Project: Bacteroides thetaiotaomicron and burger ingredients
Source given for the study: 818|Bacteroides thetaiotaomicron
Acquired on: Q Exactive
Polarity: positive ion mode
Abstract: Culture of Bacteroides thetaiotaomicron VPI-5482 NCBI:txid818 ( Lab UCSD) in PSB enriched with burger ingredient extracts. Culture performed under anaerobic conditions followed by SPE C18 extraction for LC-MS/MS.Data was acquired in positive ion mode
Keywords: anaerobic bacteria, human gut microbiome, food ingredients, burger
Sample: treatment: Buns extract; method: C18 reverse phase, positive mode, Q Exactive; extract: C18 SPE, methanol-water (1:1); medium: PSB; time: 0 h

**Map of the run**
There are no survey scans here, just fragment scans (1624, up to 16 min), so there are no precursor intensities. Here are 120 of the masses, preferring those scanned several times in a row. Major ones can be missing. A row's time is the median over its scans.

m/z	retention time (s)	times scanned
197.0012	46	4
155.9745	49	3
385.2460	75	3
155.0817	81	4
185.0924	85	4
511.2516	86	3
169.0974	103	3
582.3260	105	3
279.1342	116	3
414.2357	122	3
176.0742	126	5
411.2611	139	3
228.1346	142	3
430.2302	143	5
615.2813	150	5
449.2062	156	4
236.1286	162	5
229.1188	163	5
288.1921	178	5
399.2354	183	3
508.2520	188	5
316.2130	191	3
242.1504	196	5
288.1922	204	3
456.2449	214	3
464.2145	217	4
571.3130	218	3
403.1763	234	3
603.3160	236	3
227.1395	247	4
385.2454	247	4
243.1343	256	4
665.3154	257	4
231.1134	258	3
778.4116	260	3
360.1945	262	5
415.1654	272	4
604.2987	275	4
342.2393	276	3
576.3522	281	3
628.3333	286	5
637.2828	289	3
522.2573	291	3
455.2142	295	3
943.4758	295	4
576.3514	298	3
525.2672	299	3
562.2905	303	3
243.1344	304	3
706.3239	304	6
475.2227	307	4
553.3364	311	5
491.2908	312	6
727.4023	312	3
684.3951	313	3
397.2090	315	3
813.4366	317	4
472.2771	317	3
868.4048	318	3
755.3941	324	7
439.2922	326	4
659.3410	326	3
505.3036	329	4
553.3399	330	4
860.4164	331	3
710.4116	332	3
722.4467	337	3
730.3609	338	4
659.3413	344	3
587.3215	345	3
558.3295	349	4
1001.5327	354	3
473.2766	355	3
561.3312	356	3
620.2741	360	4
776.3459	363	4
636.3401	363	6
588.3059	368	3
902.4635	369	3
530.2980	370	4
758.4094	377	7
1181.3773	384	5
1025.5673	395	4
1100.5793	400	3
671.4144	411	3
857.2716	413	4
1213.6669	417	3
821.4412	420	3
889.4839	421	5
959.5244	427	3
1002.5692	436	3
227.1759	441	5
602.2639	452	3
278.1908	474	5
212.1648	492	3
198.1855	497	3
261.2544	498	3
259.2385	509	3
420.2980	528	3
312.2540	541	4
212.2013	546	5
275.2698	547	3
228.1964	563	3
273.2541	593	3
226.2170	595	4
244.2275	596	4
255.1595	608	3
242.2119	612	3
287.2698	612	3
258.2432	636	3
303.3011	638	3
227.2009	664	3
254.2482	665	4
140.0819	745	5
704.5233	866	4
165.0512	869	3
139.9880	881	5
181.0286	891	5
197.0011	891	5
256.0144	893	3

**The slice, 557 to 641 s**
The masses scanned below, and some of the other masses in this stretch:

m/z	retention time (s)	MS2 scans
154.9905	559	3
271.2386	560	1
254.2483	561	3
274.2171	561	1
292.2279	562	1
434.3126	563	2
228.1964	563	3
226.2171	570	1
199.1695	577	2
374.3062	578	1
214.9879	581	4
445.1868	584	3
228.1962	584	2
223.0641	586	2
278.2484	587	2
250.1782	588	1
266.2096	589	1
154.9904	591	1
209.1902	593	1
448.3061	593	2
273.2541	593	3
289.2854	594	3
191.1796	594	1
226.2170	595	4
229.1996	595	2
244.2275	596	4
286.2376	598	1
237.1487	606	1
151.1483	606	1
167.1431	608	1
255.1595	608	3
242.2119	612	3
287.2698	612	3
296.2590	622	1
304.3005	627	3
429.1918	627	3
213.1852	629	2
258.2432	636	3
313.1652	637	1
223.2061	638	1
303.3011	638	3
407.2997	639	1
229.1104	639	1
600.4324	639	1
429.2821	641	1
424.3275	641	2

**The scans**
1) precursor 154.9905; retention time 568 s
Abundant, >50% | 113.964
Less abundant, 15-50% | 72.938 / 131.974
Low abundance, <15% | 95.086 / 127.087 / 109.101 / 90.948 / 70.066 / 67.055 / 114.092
Reads as inorganic or metal-containing ion.

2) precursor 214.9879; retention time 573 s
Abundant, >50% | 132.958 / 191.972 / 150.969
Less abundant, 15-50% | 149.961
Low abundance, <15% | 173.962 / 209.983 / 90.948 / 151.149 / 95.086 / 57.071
Reads as inorganic or metal-containing ion.

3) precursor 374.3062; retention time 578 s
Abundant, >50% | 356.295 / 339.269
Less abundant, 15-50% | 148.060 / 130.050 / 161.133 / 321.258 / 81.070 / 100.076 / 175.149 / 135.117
Ion formula probably C24H40NO2+.
Annotated peaks: 356.295 = C24H38NO+ (loss of H2O); 339.269 = C24H35O+ (loss of H2O + NH3); 321.258 = C24H33+ (loss of 2 H2O + NH3); 175.149 = C13H19+; 161.133 = C12H17+; 135.117 = C10H15+; 100.076 = C5H10NO+; 81.070 = C6H9+
Ranked candidates: CC(CCC(N)=O)C1CCC2C3CC=C4CC(O)CCC4(C)C3CCC12C as [M+H]+, p=18%; CC(CCC(N)=O)C1CCC2C3C(O)CC4CC(O)CCC4(C)C3CCC12C as [M+H-H2O]+, p=5%; CC(CCC(N)=O)C1CCC2C3CC(O)C4CC(O)CCC4(C)C3CCC12C as [M+H-H2O]+ (in silico), p=4%; other, p=73%

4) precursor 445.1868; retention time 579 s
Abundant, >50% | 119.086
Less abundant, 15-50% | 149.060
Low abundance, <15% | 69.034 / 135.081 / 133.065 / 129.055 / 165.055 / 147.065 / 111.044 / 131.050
C24H29O8+; most likely C24H28O8 as [M+H]+. No structure assigned.
Annotated peaks: 165.055 = C9H9O3+; 149.060 = C9H9O2+; 147.065 = C6H11O4+; 135.081 = C9H11O+; 133.065 = C9H9O+; 129.055 = C6H9O3+; 119.086 = C9H11+; 111.044 = C6H7O2+; 69.034 = C4H5O+

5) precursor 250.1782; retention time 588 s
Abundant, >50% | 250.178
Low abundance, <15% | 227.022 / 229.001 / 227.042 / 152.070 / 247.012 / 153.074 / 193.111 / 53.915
Ion formula C13H25NNaO2+; adduct and structure open. This ion alone may not settle the call.

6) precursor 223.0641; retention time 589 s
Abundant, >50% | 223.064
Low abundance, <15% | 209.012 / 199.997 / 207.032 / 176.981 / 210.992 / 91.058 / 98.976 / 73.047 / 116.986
Reads as chromium adduct ion (CrC7H18NO2Na+).

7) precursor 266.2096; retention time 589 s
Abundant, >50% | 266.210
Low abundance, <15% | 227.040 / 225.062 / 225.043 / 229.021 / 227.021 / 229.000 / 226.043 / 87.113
Ion formula C14H29NNaO2+; adduct and structure open. This ion alone may not settle the call.

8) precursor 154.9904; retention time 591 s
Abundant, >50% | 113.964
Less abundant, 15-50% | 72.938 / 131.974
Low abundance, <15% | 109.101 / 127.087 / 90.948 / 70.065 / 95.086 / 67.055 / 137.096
Reads as iron adduct ion (FeC4H7N2O+).

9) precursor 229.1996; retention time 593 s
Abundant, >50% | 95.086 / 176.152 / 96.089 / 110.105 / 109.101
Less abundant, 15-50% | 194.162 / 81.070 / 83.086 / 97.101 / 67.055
Ion formula C13H26NO2+; adduct and structure open. The selected precursor is its M+1 isotope peak.

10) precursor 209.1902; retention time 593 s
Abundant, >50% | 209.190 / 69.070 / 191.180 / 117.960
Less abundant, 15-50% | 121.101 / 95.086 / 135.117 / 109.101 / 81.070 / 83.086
C14H25O+; most likely C14H26O2 as [M+H-H2O]+. No structure assigned.
Annotated peaks: 209.190 = C14H25O+ precursor; 191.180 = C14H23+ (loss of H2O); 135.117 = C10H15+ (loss of C4H10O); 121.101 = C9H13+ (loss of C5H12O); 109.101 = C8H13+; 95.086 = C7H11+; 83.086 = C6H11+; 81.070 = C6H9+; 69.070 = C5H9+

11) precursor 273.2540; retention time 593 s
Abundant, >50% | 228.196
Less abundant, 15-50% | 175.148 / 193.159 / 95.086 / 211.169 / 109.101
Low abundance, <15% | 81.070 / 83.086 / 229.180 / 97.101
Precursor loses C2H7N to 228.196. Small ions: 109.101 C8H13+, 97.101 C7H13+, 95.086 C7H11+, 83.086 C6H11+, 81.070 C6H9+. Formula candidates: C15H33N2O2+ 0.22. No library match.

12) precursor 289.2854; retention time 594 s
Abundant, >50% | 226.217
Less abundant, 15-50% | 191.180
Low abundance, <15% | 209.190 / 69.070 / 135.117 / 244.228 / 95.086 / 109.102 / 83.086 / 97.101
Ion formula probably C16H37N2O2+.
Annotated peaks: 226.217 = C14H28NO+; 135.117 = C10H15+; 69.070 = C5H9+

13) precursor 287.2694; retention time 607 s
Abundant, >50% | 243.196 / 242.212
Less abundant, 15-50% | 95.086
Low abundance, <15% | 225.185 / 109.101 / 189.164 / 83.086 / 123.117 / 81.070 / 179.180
Precursor loses C2H7N to 242.212. Small ions: 123.117 C9H15+, 109.101 C8H13+, 95.086 C7H11+, 83.086 C6H11+, 81.070 C6H9+. No confident formula. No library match.

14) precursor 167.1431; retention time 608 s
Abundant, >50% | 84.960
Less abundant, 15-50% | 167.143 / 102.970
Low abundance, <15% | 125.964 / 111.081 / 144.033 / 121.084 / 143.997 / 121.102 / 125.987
C11H19O+; most likely C11H18O as [M+H]+. No structure assigned. Some main peaks are unassigned, so the spectrum may be mixed.

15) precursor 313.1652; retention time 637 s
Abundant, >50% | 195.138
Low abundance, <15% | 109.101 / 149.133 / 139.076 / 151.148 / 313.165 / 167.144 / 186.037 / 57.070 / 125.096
Ion formula probably C16H25O6+.
Annotated peaks: 313.165 = C16H25O6+ precursor; 195.138 = C12H19O2+; 167.144 = C11H19O+; 151.148 = C11H19+; 149.133 = C11H17+; 139.076 = C8H11O2+; 125.096 = C8H13O+; 109.101 = C8H13+; 57.070 = C4H9+

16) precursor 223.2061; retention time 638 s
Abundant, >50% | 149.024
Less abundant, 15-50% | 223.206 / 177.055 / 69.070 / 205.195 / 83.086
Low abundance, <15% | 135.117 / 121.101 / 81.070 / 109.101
Ion formula C15H27O+; adduct and structure open. Some main peaks are unassigned, so the spectrum may be mixed.

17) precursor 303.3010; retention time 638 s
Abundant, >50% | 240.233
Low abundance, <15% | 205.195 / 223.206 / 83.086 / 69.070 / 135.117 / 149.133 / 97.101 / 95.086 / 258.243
Ion formula probably C17H39N2O2+.
Annotated peaks: 240.233 = C15H30NO+; 149.133 = C11H17+; 135.117 = C10H15+; 83.086 = C6H11+; 69.070 = C5H9+

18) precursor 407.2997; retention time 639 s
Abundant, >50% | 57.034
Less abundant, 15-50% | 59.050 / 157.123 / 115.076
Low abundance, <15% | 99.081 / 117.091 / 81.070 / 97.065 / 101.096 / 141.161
Tentatively C=CCOCC(C)OCC(C)OCC(C)OCC(C)OCC(C)OCC(C)O (C21H42O7, [M+H]+).
Annotated peaks: 157.123 = C9H17O2+; 117.091 = C6H13O2+; 115.076 = C6H11O2+; 99.081 = C6H11O+; 97.065 = C6H9O+; 81.070 = C6H9+; 59.050 = C3H7O+; 57.034 = C3H5O+
Ranked candidates for C21H42O7 [M+H]+: C=CCOCC(C)OCC(C)OCC(C)OCC(C)OCC(C)OCC(C)O, p=55%; other, p=45%

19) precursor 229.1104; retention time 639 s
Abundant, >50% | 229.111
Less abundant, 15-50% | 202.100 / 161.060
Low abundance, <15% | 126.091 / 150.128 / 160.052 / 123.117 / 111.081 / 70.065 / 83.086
Precursor loses HCN to 202.100. Small ions: 150.128 C10H16N+, 126.091 C7H12NO+, 123.117 C9H15+, 111.081 C7H11O+, 83.086 C6H11+, 70.065 C4H8N+. Formula candidates: C11H18ClN2O+ 0.24. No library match.

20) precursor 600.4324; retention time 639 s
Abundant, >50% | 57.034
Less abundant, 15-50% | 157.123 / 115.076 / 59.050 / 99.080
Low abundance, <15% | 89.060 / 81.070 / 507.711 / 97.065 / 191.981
C29H62NO11+; most likely C29H58O11 as [M+NH4]+. No structure assigned.
Annotated peaks: 157.123 = C9H17O2+; 115.076 = C6H11O2+; 99.080 = C6H11O+; 97.065 = C6H9O+; 89.060 = C4H9O2+; 81.070 = C6H9+; 59.050 = C3H7O+; 57.034 = C3H5O+

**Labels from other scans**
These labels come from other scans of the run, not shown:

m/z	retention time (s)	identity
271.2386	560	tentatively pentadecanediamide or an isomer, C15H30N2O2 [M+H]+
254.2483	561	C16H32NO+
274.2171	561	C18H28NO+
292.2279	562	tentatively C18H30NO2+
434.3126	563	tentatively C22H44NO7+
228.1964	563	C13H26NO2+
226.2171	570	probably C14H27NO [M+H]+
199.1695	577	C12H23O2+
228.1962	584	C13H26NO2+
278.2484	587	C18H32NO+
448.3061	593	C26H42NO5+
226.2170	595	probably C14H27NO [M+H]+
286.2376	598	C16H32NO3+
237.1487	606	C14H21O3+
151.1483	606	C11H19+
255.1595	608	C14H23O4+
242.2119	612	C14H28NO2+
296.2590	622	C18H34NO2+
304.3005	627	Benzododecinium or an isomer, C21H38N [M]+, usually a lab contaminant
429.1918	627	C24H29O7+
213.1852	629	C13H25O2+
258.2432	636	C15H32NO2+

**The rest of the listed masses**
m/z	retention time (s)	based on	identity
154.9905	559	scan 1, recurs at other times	probably an inorganic or metal-containing ion (perhaps background, or a peak's tail)
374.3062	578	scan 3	tentatively C24H40NO2+
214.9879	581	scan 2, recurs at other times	probably an inorganic or metal-containing ion (perhaps background, or a peak's tail)
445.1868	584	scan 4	probably C24H28O8 [M+H]+
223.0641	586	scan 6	probably a chromium adduct ion
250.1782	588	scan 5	probably C13H25NNaO2+
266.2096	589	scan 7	probably C14H29NNaO2+
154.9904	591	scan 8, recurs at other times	probably an iron adduct ion (perhaps background, or a peak's tail)
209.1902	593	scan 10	probably C14H26O2 [M+H-H2O]+
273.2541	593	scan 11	unknown
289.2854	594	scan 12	tentatively C16H37N2O2+
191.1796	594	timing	probably [M+H-2H2O]+ of the molecule that gives 209.1902 (C14H26O2)
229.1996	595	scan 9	perhaps an isotope peak of C13H26NO2+
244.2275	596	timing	probably [M+NH4]+ of the molecule that gives 209.1902 (C14H26O2)
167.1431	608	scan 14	probably C11H18O [M+H]+ (the spectrum may be mixed)
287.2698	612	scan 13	unknown
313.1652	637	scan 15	tentatively C16H25O6+
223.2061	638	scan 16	probably C15H27O+ (the spectrum may be mixed)
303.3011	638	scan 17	tentatively C17H39N2O2+
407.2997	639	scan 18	tentatively C=CCOCC(C)OCC(C)OCC(C)OCC(C)OCC(C)OCC(C)O, C21H42O7 [M+H]+, usually a lab contaminant
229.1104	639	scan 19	unknown
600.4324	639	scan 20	probably C29H58O11 [M+NH4]+
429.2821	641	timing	probably [M+Na]+ of the molecule that gives 407.2997 (tentatively C=CCOCC(C)OCC(C)OCC(C)OCC(C)OCC(C)OCC(C)O), usually a lab contaminant
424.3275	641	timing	probably [M+NH4]+ of the molecule that gives 407.2997 (tentatively C=CCOCC(C)OCC(C)OCC(C)OCC(C)OCC(C)OCC(C)O), usually a lab contaminant

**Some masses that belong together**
- At 593 s, 3 masses probably come from one molecule, C14H26O2: 209.1902 [M+H-H2O]+, 244.2275 [M+NH4]+ and 191.1796 [M+H-2H2O]+.
- At 639 s, 3 masses probably come from one molecule, tentatively C=CCOCC(C)OCC(C)OCC(C)OCC(C)OCC(C)OCC(C)O (C21H42O7), usually a lab contaminant: 407.2997 [M+H]+, 429.2821 [M+Na]+ and 424.3275 [M+NH4]+.